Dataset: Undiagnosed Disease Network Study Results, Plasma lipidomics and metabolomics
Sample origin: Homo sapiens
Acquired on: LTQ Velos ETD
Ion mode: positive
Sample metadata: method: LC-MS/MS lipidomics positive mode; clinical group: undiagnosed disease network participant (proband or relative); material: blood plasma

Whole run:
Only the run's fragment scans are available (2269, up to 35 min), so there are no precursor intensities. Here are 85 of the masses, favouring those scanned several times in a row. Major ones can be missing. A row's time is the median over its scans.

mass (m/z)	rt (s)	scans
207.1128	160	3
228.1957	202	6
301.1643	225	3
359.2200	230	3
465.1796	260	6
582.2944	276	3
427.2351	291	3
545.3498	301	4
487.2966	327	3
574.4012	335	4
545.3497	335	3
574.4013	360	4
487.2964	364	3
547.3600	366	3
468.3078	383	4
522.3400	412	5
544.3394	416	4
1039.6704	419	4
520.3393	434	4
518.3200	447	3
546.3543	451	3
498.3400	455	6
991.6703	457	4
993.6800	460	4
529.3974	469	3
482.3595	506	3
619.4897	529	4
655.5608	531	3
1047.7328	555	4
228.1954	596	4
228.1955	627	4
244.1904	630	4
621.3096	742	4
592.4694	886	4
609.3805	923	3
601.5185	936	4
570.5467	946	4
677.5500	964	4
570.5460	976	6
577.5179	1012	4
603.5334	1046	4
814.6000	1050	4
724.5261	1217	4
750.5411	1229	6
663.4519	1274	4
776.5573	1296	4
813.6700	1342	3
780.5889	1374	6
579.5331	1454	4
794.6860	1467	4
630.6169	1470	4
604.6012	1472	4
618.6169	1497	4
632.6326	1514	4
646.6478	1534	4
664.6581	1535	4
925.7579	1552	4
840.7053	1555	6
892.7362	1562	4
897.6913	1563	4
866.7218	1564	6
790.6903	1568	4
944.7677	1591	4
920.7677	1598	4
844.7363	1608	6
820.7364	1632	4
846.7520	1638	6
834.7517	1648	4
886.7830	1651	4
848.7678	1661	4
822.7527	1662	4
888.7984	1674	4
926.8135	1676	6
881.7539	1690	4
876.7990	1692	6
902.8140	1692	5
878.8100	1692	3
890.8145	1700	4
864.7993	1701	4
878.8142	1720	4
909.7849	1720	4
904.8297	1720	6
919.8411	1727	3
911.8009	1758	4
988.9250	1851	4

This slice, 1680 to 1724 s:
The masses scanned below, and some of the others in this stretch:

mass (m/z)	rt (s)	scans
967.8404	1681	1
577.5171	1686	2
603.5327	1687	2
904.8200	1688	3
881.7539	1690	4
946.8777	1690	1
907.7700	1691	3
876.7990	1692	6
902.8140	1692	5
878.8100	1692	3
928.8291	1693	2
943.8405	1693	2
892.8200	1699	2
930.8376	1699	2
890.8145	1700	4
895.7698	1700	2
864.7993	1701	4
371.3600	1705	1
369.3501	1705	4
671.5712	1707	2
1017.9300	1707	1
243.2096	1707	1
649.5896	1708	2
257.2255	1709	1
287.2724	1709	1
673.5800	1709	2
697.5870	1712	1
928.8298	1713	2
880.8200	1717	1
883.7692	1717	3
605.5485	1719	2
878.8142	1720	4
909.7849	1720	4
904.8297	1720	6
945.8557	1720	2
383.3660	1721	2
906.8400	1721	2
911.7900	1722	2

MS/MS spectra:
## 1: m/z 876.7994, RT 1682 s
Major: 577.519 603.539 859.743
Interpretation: C55H106NO6+; most likely C55H102O6 as [M+NH4]+. No structure assigned. (p = 1.00). Likely class: Glycerolipids.
Peak formulas, by exact mass: 577.519 = C37H69O4+

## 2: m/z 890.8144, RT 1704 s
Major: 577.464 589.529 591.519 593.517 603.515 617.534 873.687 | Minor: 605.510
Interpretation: The ion is C56H108NO6+. (p = 0.98). Likely class: Glycerolipids.
Peak formulas, by exact mass: 591.519 = C37H69NO4+•

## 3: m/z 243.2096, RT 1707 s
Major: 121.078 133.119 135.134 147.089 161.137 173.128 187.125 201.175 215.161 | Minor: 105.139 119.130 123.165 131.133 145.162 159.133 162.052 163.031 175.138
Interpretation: Best ion formula, uncertain: C18H27+. This scan alone may not settle the call. Some main peaks are unassigned, so the spectrum may be mixed.

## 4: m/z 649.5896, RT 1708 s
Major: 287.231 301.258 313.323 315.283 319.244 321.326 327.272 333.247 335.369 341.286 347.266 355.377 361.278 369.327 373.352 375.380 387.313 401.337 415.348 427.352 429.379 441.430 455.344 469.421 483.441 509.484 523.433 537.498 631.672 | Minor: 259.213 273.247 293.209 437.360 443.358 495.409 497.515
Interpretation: Best ion formula, uncertain: C45H77O2+. This scan alone may not settle the call. Some main peaks are unassigned, so the spectrum may be mixed.

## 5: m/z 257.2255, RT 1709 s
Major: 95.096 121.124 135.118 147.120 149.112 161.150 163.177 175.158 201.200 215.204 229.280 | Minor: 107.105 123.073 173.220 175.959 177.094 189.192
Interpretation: The ion is C19H29+. This scan alone may not settle the call. Some main peaks are unassigned, so the spectrum may be mixed.

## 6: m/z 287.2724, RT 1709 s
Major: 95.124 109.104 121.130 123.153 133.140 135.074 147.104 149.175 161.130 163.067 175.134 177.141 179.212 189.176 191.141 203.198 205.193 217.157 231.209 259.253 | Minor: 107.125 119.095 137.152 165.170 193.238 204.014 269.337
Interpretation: The ion is C21H35+. This scan alone may not settle the call. Some main peaks are unassigned, so the spectrum may be mixed.

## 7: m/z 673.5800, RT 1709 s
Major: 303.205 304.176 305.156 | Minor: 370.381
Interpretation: Best ion formula, uncertain: C45H76NaO2+. The selected precursor is its M+2 isotope peak.

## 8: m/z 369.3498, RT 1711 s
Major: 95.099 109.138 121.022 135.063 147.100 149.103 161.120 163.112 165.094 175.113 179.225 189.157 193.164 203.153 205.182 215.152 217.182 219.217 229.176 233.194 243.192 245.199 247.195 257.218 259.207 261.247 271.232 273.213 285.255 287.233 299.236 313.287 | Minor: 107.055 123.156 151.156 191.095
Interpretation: The ion is C27H45+. This scan alone may not settle the call. Some main peaks are unassigned, so the spectrum may be mixed.

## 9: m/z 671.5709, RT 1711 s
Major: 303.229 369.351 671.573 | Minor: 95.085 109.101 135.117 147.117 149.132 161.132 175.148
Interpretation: [M+Na]+ of C45H76O2. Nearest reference: CE 18:2; the fit is partial. Double-bond position and branching are not determined. Compound class: cholesteryl ester.
Peak formulas, by exact mass: 671.573 = C45H76NaO2+ (precursor) | 369.351 = C27H45+ | 303.229 = C18H32NaO2+ | 161.132 = C12H17+

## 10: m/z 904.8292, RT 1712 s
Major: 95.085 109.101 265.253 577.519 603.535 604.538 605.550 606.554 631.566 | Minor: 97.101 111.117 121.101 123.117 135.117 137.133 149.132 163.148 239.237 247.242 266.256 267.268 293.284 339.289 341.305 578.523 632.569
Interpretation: Level 3: TG 54:2 | C57H106O6 | [M+NH4]+.
Peak formulas, by exact mass: 631.566 = C41H75O4+ | 605.550 = C39H73O4+ | 603.535 = C39H71O4+ | 577.519 = C37H69O4+ | 265.253 = C18H33O+ | 247.242 = C18H31+ | 149.132 = C11H17+ | 135.117 = C10H15+ | 123.117 = C9H15+ | 121.101 = C9H13+ | 111.117 = C8H15+ | 109.101 = C8H13+ | 97.101 = C7H13+ | 95.085 = C7H11+

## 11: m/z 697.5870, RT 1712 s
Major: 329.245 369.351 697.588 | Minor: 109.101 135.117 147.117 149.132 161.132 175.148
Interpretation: C47H78NaO2+; most likely C47H78O2 as [M+Na]+. No structure assigned. (p = 0.95). Likely class: Steroids and steroid derivatives.
Peak formulas, by exact mass: 697.588 = C47H78NaO2+ (precursor) | 369.351 = C27H45+ | 329.245 = C20H34NaO2+ | 161.132 = C12H17+ | 147.117 = C11H15+

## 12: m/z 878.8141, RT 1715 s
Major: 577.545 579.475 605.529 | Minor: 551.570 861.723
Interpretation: Best ion formula, uncertain: C55H108NO6+. Some main peaks are unassigned, so the spectrum may be mixed.

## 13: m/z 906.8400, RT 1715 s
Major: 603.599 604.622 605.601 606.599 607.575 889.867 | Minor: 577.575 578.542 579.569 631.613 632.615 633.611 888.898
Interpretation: Best ion formula, uncertain: C57H110NO6+. The selected precursor is its M+2 isotope peak.

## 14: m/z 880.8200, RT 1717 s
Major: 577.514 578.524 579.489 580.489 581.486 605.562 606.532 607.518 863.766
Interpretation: Best ion formula, uncertain: C55H108NO6+. The selected precursor is its M+2 isotope peak.

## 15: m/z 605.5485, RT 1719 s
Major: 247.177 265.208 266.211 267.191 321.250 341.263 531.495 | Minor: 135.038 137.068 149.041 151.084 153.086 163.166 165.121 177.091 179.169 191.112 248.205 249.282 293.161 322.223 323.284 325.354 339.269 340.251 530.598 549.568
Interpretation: Best ion formula, uncertain: C39H73O4+. This scan alone may not settle the call. Some main peaks are unassigned, so the spectrum may be mixed.

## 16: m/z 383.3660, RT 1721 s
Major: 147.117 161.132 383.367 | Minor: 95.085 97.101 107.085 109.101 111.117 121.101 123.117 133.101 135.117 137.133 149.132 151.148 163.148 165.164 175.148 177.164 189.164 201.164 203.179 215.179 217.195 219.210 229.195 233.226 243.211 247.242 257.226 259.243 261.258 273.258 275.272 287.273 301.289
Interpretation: The ion is C28H47+. (p = 1.00). Likely class: Steroids and steroid derivatives.
Peak formulas, by exact mass: 383.367 = C28H47+ (precursor) | 301.289 = C22H37+ (C6H10 lost) | 287.273 = C21H35+ (C7H12 lost) | 275.272 = C20H35+ (C8H12 lost) | 273.258 = C20H33+ (C8H14 lost) | 261.258 = C19H33+ (C9H14 lost) | 259.243 = C19H31+ (C9H16 lost) | 257.226 = C19H29+ (C9H18 lost) | 247.242 = C18H31+ (C10H16 lost) | 243.211 = C18H27+ (C10H20 lost) | 233.226 = C17H29+ (C11H18 lost) | 229.195 = C17H25+ (C11H22 lost) | 219.210 = C16H27+ (C12H20 lost) | 217.195 = C16H25+ (C12H22 lost) | 215.179 = C16H23+ (C12H24 lost) | 203.179 = C15H23+ (C13H24 lost) | 201.164 = C15H21+ (C13H26 lost) | 189.164 = C14H21+ (C14H26 lost) | 177.164 = C13H21+ | 175.148 = C13H19+ | 165.164 = C12H21+ | 163.148 = C12H19+ | 161.132 = C12H17+ | 151.148 = C11H19+ | 149.132 = C11H17+ | 147.117 = C11H15+ | 137.133 = C10H17+ | 135.117 = C10H15+ | 133.101 = C10H13+ | 123.117 = C9H15+ | 121.101 = C9H13+ | 111.117 = C8H15+ | 109.101 = C8H13+ | 107.085 = C8H11+ | 97.101 = C7H13+ | 95.085 = C7H11+

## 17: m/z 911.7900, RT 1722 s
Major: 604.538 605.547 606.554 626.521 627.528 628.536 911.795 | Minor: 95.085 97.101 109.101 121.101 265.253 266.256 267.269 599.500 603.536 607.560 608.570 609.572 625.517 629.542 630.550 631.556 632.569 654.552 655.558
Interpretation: Best ion formula, uncertain: C57H106NaO6+. The selected precursor is its M+2 isotope peak. (p = 0.80)

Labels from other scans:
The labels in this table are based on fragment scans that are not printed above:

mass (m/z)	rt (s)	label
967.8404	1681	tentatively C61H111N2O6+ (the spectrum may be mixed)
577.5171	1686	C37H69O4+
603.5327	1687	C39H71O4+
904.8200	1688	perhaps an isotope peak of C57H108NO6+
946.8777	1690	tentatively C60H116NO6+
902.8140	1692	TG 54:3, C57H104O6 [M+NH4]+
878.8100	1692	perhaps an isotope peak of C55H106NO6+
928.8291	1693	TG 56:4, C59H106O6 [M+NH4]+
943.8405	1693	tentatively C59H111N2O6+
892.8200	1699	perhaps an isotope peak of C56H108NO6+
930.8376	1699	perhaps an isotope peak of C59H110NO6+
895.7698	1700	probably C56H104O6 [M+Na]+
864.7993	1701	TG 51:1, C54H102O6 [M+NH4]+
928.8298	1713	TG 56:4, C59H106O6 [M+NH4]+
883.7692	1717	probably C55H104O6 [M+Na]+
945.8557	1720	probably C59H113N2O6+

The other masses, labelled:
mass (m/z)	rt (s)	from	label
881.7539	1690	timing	probably [M+Na]+ of the molecule that gives 876.7990 (C55H102O6)
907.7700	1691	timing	probably [M+Na]+ of the molecule that gives 902.8140 (TG 54:3)
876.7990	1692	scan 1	probably C55H102O6 [M+NH4]+
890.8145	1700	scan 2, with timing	probably [M+NH4]+ of the molecule that gives 895.7698 (C56H104O6)
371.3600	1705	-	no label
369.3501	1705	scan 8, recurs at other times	probably C27H45+ (the spectrum may be mixed) (perhaps background, or a peak's tail)
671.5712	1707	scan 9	tentatively CE 18:2 or an isomer, C45H76O2 [M+Na]+
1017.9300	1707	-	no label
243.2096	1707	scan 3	tentatively C18H27+ (the spectrum may be mixed)
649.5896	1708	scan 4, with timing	probably [M+H]+ of the molecule that gives 671.5712 (tentatively CE 18:2 or an isomer)
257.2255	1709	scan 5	probably C19H29+ (the spectrum may be mixed)
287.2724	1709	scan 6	probably C21H35+ (the spectrum may be mixed)
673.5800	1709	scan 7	perhaps an isotope peak of C45H76NaO2+
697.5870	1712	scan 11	probably C47H78O2 [M+Na]+
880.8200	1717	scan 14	perhaps an isotope peak of C55H108NO6+
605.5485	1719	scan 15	tentatively C39H73O4+ (the spectrum may be mixed)
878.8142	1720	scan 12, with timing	probably [M+NH4]+ of the molecule that gives 883.7692 (C55H104O6)
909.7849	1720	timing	probably [M+Na]+ of the molecule that gives 904.8297 (TG 54:2)
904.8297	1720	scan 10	TG 54:2, C57H106O6 [M+NH4]+
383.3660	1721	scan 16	C28H47+
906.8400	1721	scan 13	perhaps an isotope peak of C57H110NO6+
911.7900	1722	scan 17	perhaps an isotope peak of C57H106NaO6+

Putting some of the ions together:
- At 1692 s, 2 masses probably come from one molecule, C55H102O6: 876.7990 [M+NH4]+ and 881.7539 [M+Na]+.
- At 1692 s, 2 masses probably come from one molecule, TG 54:3 (C57H104O6): 902.8140 [M+NH4]+ and 907.7700 [M+Na]+.
- At 1700 s, 2 masses probably come from one molecule, C56H104O6: 895.7698 [M+Na]+ and 890.8145 [M+NH4]+.
- At 1707 s, 2 masses probably come from one molecule, tentatively CE 18:2 or an isomer (C45H76O2): 671.5712 [M+Na]+ and 649.5896 [M+H]+.
- At 1717 s, 2 masses probably come from one molecule, C55H104O6: 883.7692 [M+Na]+ and 878.8142 [M+NH4]+.
- At 1720 s, 2 masses probably come from one molecule, TG 54:2 (C57H106O6): 904.8297 [M+NH4]+ and 909.7849 [M+Na]+.